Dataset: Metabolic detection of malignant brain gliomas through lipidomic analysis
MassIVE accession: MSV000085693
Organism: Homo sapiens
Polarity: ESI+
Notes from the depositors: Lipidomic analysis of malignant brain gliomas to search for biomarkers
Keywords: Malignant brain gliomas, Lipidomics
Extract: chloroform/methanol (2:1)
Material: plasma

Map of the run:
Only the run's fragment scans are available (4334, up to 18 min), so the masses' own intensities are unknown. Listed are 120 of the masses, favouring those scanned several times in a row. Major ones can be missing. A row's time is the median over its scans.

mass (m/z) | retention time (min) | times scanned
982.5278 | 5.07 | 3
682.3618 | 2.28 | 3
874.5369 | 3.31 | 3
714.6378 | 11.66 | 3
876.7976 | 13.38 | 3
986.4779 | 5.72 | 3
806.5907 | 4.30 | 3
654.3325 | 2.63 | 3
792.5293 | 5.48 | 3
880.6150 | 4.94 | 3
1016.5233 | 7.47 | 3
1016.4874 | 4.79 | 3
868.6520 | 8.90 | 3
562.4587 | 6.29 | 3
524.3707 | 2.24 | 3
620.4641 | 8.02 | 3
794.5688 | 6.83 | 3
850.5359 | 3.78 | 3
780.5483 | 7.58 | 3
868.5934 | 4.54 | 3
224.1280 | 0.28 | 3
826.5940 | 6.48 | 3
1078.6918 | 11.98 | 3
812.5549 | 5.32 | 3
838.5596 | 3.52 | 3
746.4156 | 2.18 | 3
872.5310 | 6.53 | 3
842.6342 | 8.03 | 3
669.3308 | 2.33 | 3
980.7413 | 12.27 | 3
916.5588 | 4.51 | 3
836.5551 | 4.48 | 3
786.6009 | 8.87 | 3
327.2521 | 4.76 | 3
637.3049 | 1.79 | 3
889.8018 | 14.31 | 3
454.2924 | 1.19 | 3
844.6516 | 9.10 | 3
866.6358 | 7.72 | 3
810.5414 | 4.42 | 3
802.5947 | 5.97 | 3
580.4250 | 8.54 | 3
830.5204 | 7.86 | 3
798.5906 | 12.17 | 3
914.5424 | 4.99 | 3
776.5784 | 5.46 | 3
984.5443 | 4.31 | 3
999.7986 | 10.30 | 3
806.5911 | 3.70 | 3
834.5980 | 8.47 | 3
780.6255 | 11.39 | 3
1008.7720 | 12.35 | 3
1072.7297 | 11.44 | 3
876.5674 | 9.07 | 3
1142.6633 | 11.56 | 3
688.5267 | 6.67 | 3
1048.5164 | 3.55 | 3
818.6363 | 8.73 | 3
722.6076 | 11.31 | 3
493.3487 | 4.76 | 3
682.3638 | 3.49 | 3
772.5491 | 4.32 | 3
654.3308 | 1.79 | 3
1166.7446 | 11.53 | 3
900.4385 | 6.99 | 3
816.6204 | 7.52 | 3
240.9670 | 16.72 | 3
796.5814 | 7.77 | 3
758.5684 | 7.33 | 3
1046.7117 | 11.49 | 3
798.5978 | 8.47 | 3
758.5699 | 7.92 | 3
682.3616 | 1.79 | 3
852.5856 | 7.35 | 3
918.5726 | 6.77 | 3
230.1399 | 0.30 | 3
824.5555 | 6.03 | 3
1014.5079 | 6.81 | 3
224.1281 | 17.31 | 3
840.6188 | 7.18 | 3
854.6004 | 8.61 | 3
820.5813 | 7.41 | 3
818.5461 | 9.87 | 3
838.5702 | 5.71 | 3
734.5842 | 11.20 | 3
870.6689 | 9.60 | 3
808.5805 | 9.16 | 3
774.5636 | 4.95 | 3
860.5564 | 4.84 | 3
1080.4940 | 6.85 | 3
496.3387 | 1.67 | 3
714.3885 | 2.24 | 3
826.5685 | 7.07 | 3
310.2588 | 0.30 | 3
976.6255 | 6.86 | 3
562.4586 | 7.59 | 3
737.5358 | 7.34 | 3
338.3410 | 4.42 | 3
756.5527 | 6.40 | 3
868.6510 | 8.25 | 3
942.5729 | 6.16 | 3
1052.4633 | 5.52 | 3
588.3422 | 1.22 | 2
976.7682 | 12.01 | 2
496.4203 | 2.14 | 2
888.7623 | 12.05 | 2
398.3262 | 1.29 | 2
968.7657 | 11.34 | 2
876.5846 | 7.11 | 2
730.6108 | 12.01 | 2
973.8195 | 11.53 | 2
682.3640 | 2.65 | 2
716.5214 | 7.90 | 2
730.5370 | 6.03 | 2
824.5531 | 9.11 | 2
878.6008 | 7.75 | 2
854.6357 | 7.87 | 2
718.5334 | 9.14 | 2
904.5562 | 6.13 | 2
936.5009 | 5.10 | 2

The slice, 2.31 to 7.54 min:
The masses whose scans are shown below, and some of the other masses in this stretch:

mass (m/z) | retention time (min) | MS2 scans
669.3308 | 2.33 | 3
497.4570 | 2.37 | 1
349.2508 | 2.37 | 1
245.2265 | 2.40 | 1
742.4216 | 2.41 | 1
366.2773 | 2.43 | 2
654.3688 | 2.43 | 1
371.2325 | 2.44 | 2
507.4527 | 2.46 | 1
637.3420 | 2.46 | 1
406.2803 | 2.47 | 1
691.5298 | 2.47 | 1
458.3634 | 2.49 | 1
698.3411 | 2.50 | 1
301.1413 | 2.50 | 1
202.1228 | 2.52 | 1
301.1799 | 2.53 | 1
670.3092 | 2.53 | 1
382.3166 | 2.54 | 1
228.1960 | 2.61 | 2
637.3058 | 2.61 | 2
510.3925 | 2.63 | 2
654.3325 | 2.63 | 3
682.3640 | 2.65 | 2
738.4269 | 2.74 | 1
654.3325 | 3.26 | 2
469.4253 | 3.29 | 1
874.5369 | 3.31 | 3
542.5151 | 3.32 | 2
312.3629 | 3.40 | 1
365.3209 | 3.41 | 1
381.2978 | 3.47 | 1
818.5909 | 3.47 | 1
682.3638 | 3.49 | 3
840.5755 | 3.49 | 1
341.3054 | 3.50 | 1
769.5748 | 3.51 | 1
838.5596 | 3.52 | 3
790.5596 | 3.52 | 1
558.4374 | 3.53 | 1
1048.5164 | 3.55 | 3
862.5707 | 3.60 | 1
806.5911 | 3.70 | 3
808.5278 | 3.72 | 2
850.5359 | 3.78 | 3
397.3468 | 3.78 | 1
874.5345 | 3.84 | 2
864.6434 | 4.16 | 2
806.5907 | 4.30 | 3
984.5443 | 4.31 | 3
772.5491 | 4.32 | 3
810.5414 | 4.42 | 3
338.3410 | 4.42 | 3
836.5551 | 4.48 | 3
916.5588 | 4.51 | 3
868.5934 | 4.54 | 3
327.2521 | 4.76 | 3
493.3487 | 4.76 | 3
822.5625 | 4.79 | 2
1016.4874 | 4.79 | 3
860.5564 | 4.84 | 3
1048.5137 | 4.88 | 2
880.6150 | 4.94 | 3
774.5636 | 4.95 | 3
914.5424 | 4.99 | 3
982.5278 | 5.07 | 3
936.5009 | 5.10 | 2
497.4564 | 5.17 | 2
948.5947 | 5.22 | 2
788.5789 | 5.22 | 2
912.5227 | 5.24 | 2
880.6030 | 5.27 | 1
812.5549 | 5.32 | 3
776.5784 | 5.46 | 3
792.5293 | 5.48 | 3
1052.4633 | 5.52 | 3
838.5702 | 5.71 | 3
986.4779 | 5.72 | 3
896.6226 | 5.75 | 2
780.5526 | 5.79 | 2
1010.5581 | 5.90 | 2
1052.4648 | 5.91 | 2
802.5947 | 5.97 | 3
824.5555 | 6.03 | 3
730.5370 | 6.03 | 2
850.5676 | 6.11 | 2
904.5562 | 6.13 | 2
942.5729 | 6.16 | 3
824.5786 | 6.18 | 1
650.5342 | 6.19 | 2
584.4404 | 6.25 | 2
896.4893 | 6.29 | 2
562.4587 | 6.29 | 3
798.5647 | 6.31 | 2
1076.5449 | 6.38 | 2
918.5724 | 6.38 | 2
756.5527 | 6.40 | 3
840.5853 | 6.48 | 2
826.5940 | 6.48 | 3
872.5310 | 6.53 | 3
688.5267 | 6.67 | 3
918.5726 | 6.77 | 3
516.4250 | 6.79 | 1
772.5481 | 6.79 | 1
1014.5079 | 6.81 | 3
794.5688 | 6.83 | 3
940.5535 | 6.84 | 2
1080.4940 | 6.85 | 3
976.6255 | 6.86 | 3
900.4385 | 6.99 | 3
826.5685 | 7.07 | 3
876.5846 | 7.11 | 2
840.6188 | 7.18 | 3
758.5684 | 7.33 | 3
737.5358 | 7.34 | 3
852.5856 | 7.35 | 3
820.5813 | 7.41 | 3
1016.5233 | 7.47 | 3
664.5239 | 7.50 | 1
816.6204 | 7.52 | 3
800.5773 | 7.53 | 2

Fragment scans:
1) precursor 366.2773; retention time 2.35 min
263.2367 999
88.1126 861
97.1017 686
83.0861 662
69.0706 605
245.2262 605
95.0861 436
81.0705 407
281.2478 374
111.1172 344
Tentative composition C19H41ClNO3+. This ion alone may not settle the call. (p = 0.77).
Annotated peaks: 69.0706: C5H9+; 81.0705: C6H9+; 83.0861: C6H11+; 95.0861: C7H11+; 97.1017: C7H13+; 111.1172: C8H15+

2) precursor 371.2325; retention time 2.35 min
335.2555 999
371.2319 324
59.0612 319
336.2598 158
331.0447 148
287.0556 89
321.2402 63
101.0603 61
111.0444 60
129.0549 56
Likely formula C19H37ClO3 ([M+Na]+, ion C19H37ClNaO3+). This scan alone may not settle the call. (p = 0.85).
Chance of each structure for C19H37ClO3 [M+Na]+: methyl 9-chloro-10-hydroxyoctadecanoate, CCCCCCCCC(O)C(Cl)CCCCCCCC(=O)OC: 0.09; methyl 10-chloro-9-hydroxyoctadecanoate, CCCCCCCCC(Cl)C(O)CCCCCCCC(=O)OC: 0.08; (3-chloro-2-hydroxypropyl) hexadecanoate, CCCCCCCCCCCCCCCC(=O)OCC(O)CCl: 0.06; methyl 11-chloro-12-hydroxyoctadecanoate, CCCCCCC(O)C(Cl)CCCCCCCCCC(=O)OC: 0.05; methyl 12-chloro-11-hydroxyoctadecanoate, CCCCCCC(Cl)C(O)CCCCCCCCCC(=O)OC: 0.04; something else: 0.68
Annotated peaks: 101.0603: C5H9O2+; 321.2402: C18H34NaO3+ loss of CH3Cl; 335.2555: C19H36NaO3+ loss of HCl; 371.2319: C19H37ClNaO3+ precursor

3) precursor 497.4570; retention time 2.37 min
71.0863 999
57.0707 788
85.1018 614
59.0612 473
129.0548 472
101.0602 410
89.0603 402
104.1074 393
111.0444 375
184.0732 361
Small ions: 104.1074 C5H14NO+, 89.0603 C4H9O2+, 85.1018 C6H13+, 71.0863 C5H11+, 59.0612 C2H7N2+, 57.0707 C4H9+. No formula scored well. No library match.

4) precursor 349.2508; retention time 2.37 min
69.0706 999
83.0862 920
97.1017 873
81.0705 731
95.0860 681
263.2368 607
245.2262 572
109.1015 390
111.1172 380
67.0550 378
Appears at about the same time as scan 2, and the two masses fit one molecule, C19H37ClO3, as [M+Na]+ there and [M+H]+ here. So this ion is probably C19H38ClO3+.
Annotated peaks: 67.0550: C5H7+; 69.0706: C5H9+; 81.0705: C6H9+; 83.0862: C6H11+; 95.0860: C7H11+; 97.1017: C7H13+; 109.1015: C8H13+; 111.1172: C8H15+; 245.2262: C18H29+; 263.2368: C18H31O+

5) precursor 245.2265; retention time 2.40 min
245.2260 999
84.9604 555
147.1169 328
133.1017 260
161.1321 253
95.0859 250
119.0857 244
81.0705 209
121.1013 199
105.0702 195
Ion formula C18H29+; adduct and structure open. (p = 1.00).
Chance of each structure for C18H30O [M+H-H2O]+: octadeca-7,9,12,15-tetraen-6-ol, CCC=CCC=CCC=CC=CC(O)CCCCC: 0.44; octadeca-3,6,10,12-tetraen-9-ol, CCC=CCC=CCC(O)C=CC=CCCCCC: 0.06; octadeca-4,6,9,12-tetraen-3-ol, CCCCCC=CCC=CCC=CC=CC(O)CC: 0.04; something else: 0.46
Annotated peaks: 81.0705: C6H9+; 95.0859: C7H11+; 105.0702: C8H9+; 119.0857: C9H11+; 121.1013: C9H13+; 133.1017: C10H13+; 147.1169: C11H15+ loss of C7H14; 161.1321: C12H17+ loss of C6H12; 245.2260: C18H29+ precursor

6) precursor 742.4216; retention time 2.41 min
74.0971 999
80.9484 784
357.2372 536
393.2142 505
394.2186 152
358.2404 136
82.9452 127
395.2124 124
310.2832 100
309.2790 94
Small ions: 74.0971 C4H12N+. No formula scored well. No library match.

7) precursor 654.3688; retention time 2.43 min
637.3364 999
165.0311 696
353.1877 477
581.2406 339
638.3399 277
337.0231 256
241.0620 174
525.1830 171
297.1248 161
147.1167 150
Small ions: 147.1167 C11H15+. No formula scored well. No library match.

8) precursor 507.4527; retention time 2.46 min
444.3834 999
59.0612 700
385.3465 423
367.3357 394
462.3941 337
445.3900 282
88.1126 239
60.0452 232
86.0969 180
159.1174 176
Small ions: 159.1174 C12H15+, 88.1126 C5H14N+, 86.0969 C5H12N+, 60.0452 C2H6NO+, 59.0612 C2H7N2+. Tentative formulas, best first: C31H59N2O3+ 0.14. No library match.

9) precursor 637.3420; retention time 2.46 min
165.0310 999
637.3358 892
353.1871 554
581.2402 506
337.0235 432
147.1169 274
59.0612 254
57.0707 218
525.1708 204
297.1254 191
Small ions: 147.1169 C11H15+, 59.0612 C2H7N2+, 57.0707 C4H9+. No formula scored well. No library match.

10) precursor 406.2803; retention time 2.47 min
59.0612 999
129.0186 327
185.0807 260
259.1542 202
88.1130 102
Tentative composition C20H40NO7+. Some main peaks are unassigned, so the spectrum may be mixed.

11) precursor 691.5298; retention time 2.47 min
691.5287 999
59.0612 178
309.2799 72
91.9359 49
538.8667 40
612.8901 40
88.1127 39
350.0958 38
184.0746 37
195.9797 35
Small ions: 88.1127 C5H14N+, 59.0612 C2H7N2+. No formula scored well. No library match.

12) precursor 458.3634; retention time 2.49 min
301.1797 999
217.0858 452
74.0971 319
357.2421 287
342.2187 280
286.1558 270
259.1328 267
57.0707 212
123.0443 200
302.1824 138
Tentative composition C29H48NO3+. (p = 0.62).
Annotated peaks: 57.0707: C4H9+; 123.0443: C7H7O2+; 217.0858: C13H13O3+; 259.1328: C16H19O3+; 286.1558: C18H22O3+•; 301.1797: C19H25O3+; 342.2187: C22H30O3+•; 357.2421: C23H33O3+

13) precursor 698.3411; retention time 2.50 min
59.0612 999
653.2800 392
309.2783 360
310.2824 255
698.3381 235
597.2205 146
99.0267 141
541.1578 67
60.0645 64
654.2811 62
Small ions: 59.0612 C2H7N2+. No formula scored well. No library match.

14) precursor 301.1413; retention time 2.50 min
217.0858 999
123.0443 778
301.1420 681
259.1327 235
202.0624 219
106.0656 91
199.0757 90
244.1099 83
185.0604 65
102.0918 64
Mass differences fit C2H2O to 259.1327. Small ions: 106.0656 C7H8N+. No formula scored well. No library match.

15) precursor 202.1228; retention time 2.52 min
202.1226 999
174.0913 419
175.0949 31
[M+H]+ of C13H15NO; best candidate, uncertain: 6-ethoxy-2,4-dimethylquinoline, CCOc1ccc2nc(C)cc(C)c2c1. (p = 0.67).
Chance of each structure for C13H15NO [M+H]+: 6-ethoxy-2,4-dimethylquinoline, CCOc1ccc2nc(C)cc(C)c2c1: 0.67; something else: 0.33
Annotated peaks: 174.0913: C11H12NO+ loss of C2H4; 202.1226: C13H16NO+ precursor

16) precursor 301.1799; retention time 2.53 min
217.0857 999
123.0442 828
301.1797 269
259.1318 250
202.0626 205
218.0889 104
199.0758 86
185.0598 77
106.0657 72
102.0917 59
Tentative composition C19H25O3+. (p = 0.59).
Annotated peaks: 123.0442: C7H7O2+; 185.0598: C12H9O2+; 199.0758: C13H11O2+; 202.0626: C12H10O3+•; 217.0857: C13H13O3+ loss of C6H12; 301.1797: C19H25O3+ precursor

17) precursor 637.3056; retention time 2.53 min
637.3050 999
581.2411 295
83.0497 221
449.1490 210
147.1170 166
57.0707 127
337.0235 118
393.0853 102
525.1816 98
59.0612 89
Tentative composition C33H51O8P2+. (p = 0.51).
Chance of each structure for C33H50O8P2 [M+H]+: CC(C)(C)c1ccc(OP2(=O)OCC3(CO2)COP(=O)(Oc2ccc(C(C)(C)C)cc2C(C)(C)C)OC3)c(C(C)(C)C)c1: 0.43; something else: 0.57
Annotated peaks: 57.0707: C4H9+; 83.0497: C5H7O+; 147.1170: C11H15+; 337.0235: C11H15O8P2+; 393.0853: C15H23O8P2+; 449.1490: C19H31O8P2+; 525.1816: C25H35O8P2+; 581.2411: C29H43O8P2+ loss of C4H8; 637.3050: C33H51O8P2+ precursor

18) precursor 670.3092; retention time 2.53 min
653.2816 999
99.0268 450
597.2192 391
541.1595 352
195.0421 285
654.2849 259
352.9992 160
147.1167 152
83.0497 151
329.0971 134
Small ions: 147.1167 C11H15+, 83.0497 C5H7O+. No formula scored well. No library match.

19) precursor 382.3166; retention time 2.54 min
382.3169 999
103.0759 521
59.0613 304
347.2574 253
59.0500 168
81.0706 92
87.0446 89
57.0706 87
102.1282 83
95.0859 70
Small ions: 102.1282 C6H16N+, 95.0859 C7H11+, 87.0446 C4H7O2+, 81.0706 C6H9+, 59.0613 C2H7N2+, 59.0500 C3H7O+, 57.0706 C4H9+. Tentative formulas, best first: C20H40N5O2+ 0.33. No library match.

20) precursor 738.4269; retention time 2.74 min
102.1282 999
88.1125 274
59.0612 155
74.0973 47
Small ions: 102.1282 C6H16N+, 88.1125 C5H14N+, 59.0612 C2H7N2+. No formula scored well. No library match.

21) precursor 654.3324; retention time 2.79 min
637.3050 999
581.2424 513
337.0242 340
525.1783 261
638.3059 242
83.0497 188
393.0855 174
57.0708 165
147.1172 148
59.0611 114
[M+NH4]+ of C33H50O8P2; best candidate, uncertain: CC(C)(C)c1ccc(OP2(=O)OCC3(CO2)COP(=O)(Oc2ccc(C(C)(C)C)cc2C(C)(C)C)OC3)c(C(C)(C)C)c1. (p = 0.63).
Chance of each structure for C33H50O8P2 [M+NH4]+: CC(C)(C)c1ccc(OP2(=O)OCC3(CO2)COP(=O)(Oc2ccc(C(C)(C)C)cc2C(C)(C)C)OC3)c(C(C)(C)C)c1: 0.63; something else: 0.37
Annotated peaks: 57.0708: C4H9+; 83.0497: C5H7O+; 147.1172: C11H15+; 337.0242: C11H15O8P2+; 393.0855: C15H23O8P2+; 525.1783: C25H35O8P2+; 581.2424: C29H43O8P2+ loss of C4H11N; 637.3050: C33H51O8P2+ loss of NH3

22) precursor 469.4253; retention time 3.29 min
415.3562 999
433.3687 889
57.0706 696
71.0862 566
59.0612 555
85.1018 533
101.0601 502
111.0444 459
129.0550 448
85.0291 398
Small ions: 85.1018 C6H13+, 85.0291 C4H5O2+, 71.0862 C5H11+, 59.0612 C2H7N2+, 57.0706 C4H9+. No formula scored well. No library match.

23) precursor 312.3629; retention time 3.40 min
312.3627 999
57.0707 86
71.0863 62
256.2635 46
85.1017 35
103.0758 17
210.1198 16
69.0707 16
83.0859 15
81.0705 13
Tentative composition C21H46N+. (p = 0.73).
Annotated peaks: 57.0707: C4H9+; 69.0707: C5H9+; 71.0863: C5H11+; 83.0859: C6H11+; 85.1017: C6H13+; 312.3627: C21H46N+ precursor

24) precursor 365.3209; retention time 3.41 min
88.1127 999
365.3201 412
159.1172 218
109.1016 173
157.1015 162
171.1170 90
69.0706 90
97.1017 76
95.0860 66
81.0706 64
Small ions: 171.1170 C13H15+, 159.1172 C12H15+, 157.1015 C12H13+, 109.1016 C8H13+, 97.1017 C7H13+, 95.0860 C7H11+, 88.1127 C5H14N+, 81.0706 C6H9+, 69.0706 C5H9+. No formula scored well. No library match.

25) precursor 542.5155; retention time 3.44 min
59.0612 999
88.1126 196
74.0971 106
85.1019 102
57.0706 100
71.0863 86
Small ions: 88.1126 C5H14N+, 85.1019 C6H13+, 74.0971 C4H12N+, 71.0863 C5H11+, 59.0612 C2H7N2+, 57.0706 C4H9+. No formula scored well. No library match.

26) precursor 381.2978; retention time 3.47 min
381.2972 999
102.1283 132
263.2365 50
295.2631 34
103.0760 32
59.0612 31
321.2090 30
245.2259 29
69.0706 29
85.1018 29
Ion formula C21H42NaO4+; adduct and structure open. (p = 0.90). Likely class: Glycerolipids. This ion alone may not settle the call.
Annotated peaks: 69.0706: C5H9+; 85.1018: C6H13+; 103.0760: C5H11O2+; 381.2972: C21H42NaO4+ precursor

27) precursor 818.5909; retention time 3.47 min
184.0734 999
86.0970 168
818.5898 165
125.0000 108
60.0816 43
Tentatively the lipid PC 36:2;O2 (C44H84NO10P, [M+H]+). (p = 0.67).
Annotated peaks: 60.0816: C3H10N+; 86.0970: C5H12N+; 125.0000: C2H6O4P+; 818.5898: C44H85NO10P+ precursor

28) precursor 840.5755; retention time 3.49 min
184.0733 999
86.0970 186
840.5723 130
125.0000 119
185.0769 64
Comes out with scan 27, and the two masses fit one molecule, C44H84NO10P, as [M+H]+ there and [M+Na]+ here. The ion is then C44H84NNaO10P+.
Annotated peaks: 86.0970: C5H12N+; 840.5723: C44H84NNaO10P+ precursor

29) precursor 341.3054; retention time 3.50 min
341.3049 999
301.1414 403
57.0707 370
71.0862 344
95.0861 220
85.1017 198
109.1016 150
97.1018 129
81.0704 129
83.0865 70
Ion formula C21H41O3+; adduct and structure open. (p = 0.91). Likely class: Glycerolipids. This scan alone may not settle the call.
Annotated peaks: 57.0707: C4H9+; 71.0862: C5H11+; 81.0704: C6H9+; 83.0865: C6H11+; 85.1017: C6H13+; 95.0861: C7H11+; 97.1018: C7H13+; 109.1016: C8H13+; 341.3049: C21H41O3+ precursor

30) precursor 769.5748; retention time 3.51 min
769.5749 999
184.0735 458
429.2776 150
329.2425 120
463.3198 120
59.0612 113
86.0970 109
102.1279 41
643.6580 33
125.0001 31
Small ions: 102.1279 C6H16N+, 86.0970 C5H12N+, 59.0612 C2H7N2+. No formula scored well. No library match.

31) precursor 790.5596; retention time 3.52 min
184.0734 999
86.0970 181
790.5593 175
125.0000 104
Tentatively the lipid PC 34:2;O2 (C42H80NO10P, [M+H]+). (p = 0.63).
Annotated peaks: 86.0970: C5H12N+; 125.0000: C2H6O4P+; 790.5593: C42H81NO10P+ precursor

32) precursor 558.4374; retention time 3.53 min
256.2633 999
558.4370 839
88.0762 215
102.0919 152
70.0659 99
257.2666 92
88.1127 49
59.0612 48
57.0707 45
Tentative composition C31H60NO7+. This scan alone may not settle the call. (p = 0.81).
Annotated peaks: 57.0707: C4H9+; 256.2633: C16H34NO+; 558.4370: C31H60NO7+ precursor

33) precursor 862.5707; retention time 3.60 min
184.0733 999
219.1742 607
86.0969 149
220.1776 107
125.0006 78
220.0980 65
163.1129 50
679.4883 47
Small ions: 163.1129 C11H15O+, 86.0969 C5H12N+. No formula scored well. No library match.

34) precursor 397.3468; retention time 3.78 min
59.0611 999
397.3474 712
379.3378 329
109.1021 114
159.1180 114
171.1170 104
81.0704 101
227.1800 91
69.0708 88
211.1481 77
Ion formula C28H45O+; adduct and structure open.

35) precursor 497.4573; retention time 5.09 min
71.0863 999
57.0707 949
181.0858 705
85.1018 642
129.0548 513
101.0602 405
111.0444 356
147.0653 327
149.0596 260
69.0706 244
Tentative composition C31H61O4+. (p = 0.74).
Annotated peaks: 57.0707: C4H9+; 69.0706: C5H9+; 71.0863: C5H11+; 85.1018: C6H13+; 101.0602: C5H9O2+; 111.0444: C6H7O2+; 129.0548: C6H9O3+; 147.0653: C6H11O4+

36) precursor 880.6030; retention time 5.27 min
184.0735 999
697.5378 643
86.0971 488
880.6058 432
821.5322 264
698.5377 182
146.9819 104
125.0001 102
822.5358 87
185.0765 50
Tentative composition C49H87NO10P+. (p = 0.63).
Annotated peaks: 86.0971: C5H12N+; 125.0001: C2H6O4P+; 821.5322: C46H78O10P+ loss of C3H9N; 880.6058: C49H87NO10P+ precursor

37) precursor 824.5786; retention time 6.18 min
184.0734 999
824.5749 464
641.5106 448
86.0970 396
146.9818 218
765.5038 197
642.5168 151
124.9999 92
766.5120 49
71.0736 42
Tentative composition C44H84NNaO9P+. This ion alone may not settle the call. (p = 0.84).
Annotated peaks: 86.0970: C5H12N+; 146.9818: C2H5NaO4P+; 765.5038: C41H75NaO9P+ loss of C3H9N; 824.5749: C44H84NNaO9P+ precursor

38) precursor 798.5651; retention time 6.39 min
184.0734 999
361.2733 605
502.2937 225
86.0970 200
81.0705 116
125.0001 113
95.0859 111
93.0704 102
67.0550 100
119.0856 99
Tentatively the lipid PC 36:4;O (C44H80NO9P, [M+H]+). (p = 0.56).
Annotated peaks: 67.0550: C5H7+; 81.0705: C6H9+; 86.0970: C5H12N+; 93.0704: C7H9+; 95.0859: C7H11+; 119.0856: C9H11+; 125.0001: C2H6O4P+; 361.2733: C23H37O3+; 502.2937: C25H45NO7P+

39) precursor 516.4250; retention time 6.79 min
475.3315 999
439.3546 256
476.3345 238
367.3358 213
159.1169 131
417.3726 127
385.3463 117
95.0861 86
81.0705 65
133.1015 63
Ion formula C29H58NO6+; adduct and structure open. This scan alone may not settle the call. Some main peaks are unassigned, so the spectrum may be mixed.

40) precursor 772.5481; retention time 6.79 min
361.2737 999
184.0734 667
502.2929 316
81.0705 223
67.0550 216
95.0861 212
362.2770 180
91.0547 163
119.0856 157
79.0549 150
Tentative composition C42H79NO9P+. (p = 0.59).
Annotated peaks: 67.0550: C5H7+; 79.0549: C6H7+; 81.0705: C6H9+; 91.0547: C7H7+; 95.0861: C7H11+; 119.0856: C9H11+; 361.2737: C23H37O3+; 502.2929: C25H45NO7P+

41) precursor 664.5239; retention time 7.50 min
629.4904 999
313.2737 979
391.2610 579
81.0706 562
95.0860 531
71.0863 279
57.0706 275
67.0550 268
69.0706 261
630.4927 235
Mass differences fit H2O + NH3 to 629.4904. Small ions: 95.0860 C7H11+, 81.0706 C6H9+, 71.0863 C5H11+, 69.0706 C5H9+, 67.0550 C5H7+, 57.0706 C4H9+. Tentative formulas, best first: C38H70N3O6+ 0.18. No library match.

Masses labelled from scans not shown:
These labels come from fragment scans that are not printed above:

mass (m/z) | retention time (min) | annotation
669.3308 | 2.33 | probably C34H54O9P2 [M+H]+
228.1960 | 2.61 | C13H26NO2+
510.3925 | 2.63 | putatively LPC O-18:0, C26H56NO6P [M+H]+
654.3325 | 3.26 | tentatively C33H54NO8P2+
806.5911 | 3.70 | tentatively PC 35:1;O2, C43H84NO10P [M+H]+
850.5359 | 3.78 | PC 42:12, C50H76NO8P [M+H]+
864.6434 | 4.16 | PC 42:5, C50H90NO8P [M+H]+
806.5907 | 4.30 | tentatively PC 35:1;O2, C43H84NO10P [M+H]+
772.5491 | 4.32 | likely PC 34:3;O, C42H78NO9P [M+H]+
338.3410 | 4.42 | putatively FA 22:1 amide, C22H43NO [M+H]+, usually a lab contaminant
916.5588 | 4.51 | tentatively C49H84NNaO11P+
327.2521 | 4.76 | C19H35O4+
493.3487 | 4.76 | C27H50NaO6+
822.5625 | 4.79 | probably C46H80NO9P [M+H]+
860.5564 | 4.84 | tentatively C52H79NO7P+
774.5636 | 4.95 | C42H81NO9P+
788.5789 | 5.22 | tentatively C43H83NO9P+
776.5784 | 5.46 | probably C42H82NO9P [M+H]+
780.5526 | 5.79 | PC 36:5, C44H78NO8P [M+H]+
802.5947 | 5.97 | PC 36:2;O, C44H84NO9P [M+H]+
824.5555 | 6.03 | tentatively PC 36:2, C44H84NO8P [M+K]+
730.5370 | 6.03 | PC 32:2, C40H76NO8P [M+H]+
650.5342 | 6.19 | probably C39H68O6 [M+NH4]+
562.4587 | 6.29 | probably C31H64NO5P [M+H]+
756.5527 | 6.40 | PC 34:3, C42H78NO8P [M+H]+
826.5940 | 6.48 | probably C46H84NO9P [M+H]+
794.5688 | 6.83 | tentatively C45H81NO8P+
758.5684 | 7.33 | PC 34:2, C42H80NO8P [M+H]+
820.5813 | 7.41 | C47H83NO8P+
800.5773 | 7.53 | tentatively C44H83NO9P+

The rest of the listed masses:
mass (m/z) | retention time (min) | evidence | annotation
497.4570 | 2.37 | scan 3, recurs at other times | unlabelled (perhaps background, or a peak's tail)
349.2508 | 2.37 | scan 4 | probably C19H37ClO3 [M+H]+
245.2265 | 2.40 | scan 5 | C18H29+
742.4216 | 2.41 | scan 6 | unlabelled
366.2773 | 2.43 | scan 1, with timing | probably [M+NH4]+ of the molecule that gives 349.2508 (C19H37ClO3)
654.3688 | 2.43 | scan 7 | unlabelled
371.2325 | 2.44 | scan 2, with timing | probably [M+Na]+ of the molecule that gives 349.2508 (C19H37ClO3)
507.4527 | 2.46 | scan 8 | unlabelled
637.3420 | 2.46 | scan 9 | unlabelled
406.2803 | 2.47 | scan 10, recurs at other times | tentatively C20H40NO7+ (the spectrum may be mixed) (perhaps background, or a peak's tail)
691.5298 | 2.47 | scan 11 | unlabelled
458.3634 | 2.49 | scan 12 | tentatively C29H48NO3+
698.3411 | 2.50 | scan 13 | unlabelled
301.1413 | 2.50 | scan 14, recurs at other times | unlabelled (perhaps background, or a peak's tail)
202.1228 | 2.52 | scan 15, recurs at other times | tentatively 6-ethoxy-2,4-dimethylquinoline, C13H15NO [M+H]+ (perhaps background, or a peak's tail)
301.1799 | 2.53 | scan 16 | tentatively C19H25O3+
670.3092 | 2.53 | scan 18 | unlabelled
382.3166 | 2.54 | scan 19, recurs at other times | unlabelled (perhaps background, or a peak's tail)
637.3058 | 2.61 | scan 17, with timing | probably [M+H]+ of the molecule that gives 654.3325 (C33H50O8P2), usually a lab contaminant
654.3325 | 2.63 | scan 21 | tentatively CC(C)(C)c1ccc(OP2(=O)OCC3(CO2)COP(=O)(Oc2ccc(C(C)(C)C)cc2C(C)(C)C)OC3)c(C(C)(C)C)c1, C33H50O8P2 [M+NH4]+, usually a lab contaminant
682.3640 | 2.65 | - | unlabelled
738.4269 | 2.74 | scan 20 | unlabelled
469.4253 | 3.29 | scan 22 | unlabelled
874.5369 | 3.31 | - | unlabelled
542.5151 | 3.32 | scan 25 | unlabelled
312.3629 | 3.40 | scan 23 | tentatively C21H46N+
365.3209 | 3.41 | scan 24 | unlabelled
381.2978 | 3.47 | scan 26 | probably C21H42NaO4+
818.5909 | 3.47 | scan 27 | tentatively PC 36:2;O2, C44H84NO10P [M+H]+
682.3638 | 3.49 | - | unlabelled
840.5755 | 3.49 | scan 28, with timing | probably [M+Na]+ of the molecule that gives 818.5909 (tentatively PC 36:2;O2)
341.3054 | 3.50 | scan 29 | probably C21H41O3+
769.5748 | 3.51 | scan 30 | unlabelled
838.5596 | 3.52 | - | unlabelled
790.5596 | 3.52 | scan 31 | tentatively PC 34:2;O2, C42H80NO10P [M+H]+
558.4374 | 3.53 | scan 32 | tentatively C31H60NO7+
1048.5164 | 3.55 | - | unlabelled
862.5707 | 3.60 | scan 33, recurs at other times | unlabelled (perhaps background, or a peak's tail)
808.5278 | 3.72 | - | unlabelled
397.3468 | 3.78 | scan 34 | probably C28H45O+
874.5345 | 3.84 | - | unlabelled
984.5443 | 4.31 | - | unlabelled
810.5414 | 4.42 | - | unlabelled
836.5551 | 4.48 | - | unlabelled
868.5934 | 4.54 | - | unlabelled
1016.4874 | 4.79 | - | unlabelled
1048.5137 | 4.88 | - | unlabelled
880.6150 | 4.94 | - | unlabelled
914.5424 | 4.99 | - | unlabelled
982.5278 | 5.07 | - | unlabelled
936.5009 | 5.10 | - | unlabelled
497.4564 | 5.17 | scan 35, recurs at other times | tentatively C31H61O4+ (perhaps background, or a peak's tail)
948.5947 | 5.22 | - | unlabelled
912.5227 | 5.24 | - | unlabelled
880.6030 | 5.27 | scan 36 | tentatively C49H87NO10P+
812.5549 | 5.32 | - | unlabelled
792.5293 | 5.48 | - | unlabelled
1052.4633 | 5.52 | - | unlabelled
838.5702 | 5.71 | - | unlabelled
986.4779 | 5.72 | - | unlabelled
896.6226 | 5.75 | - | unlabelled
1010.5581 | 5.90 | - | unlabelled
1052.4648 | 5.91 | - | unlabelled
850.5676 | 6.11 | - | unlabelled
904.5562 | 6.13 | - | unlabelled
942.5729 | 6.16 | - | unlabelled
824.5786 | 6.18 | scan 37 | tentatively C44H84NNaO9P+
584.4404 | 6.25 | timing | probably [M+Na]+ of the molecule that gives 562.4587 (C31H64NO5P)
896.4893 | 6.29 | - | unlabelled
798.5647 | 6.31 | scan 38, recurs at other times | tentatively PC 36:4;O, C44H80NO9P [M+H]+ (perhaps background, or a peak's tail)
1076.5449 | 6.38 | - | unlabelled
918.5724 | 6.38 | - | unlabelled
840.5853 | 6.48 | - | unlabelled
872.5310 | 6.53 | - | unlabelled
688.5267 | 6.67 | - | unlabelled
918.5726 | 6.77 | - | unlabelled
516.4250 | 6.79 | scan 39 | probably C29H58NO6+ (the spectrum may be mixed)
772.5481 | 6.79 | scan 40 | tentatively C42H79NO9P+
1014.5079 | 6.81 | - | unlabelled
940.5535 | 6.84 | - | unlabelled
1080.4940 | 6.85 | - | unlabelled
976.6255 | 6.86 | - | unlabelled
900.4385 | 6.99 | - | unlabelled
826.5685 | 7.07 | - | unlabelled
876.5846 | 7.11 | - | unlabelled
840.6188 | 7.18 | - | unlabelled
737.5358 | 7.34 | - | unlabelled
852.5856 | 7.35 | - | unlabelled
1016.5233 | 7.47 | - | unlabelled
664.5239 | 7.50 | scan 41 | unlabelled
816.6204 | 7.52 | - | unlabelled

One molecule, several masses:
- At 2.37 min, 3 masses probably come from one molecule, C19H37ClO3: 349.2508 [M+H]+, 371.2325 [M+Na]+ and 366.2773 [M+NH4]+.
- At 2.63 min, 2 masses probably come from one molecule, tentatively CC(C)(C)c1ccc(OP2(=O)OCC3(CO2)COP(=O)(Oc2ccc(C(C)(C)C)cc2C(C)(C)C)OC3)c(C(C)(C)C)c1 (C33H50O8P2), usually a lab contaminant: 654.3325 [M+NH4]+ and 637.3058 [M+H]+.
- At 3.47 min, 2 masses probably come from one molecule, tentatively PC 36:2;O2 (C44H84NO10P): 818.5909 [M+H]+ and 840.5755 [M+Na]+.
- At 6.29 min, 2 masses probably come from one molecule, C31H64NO5P: 562.4587 [M+H]+ and 584.4404 [M+Na]+.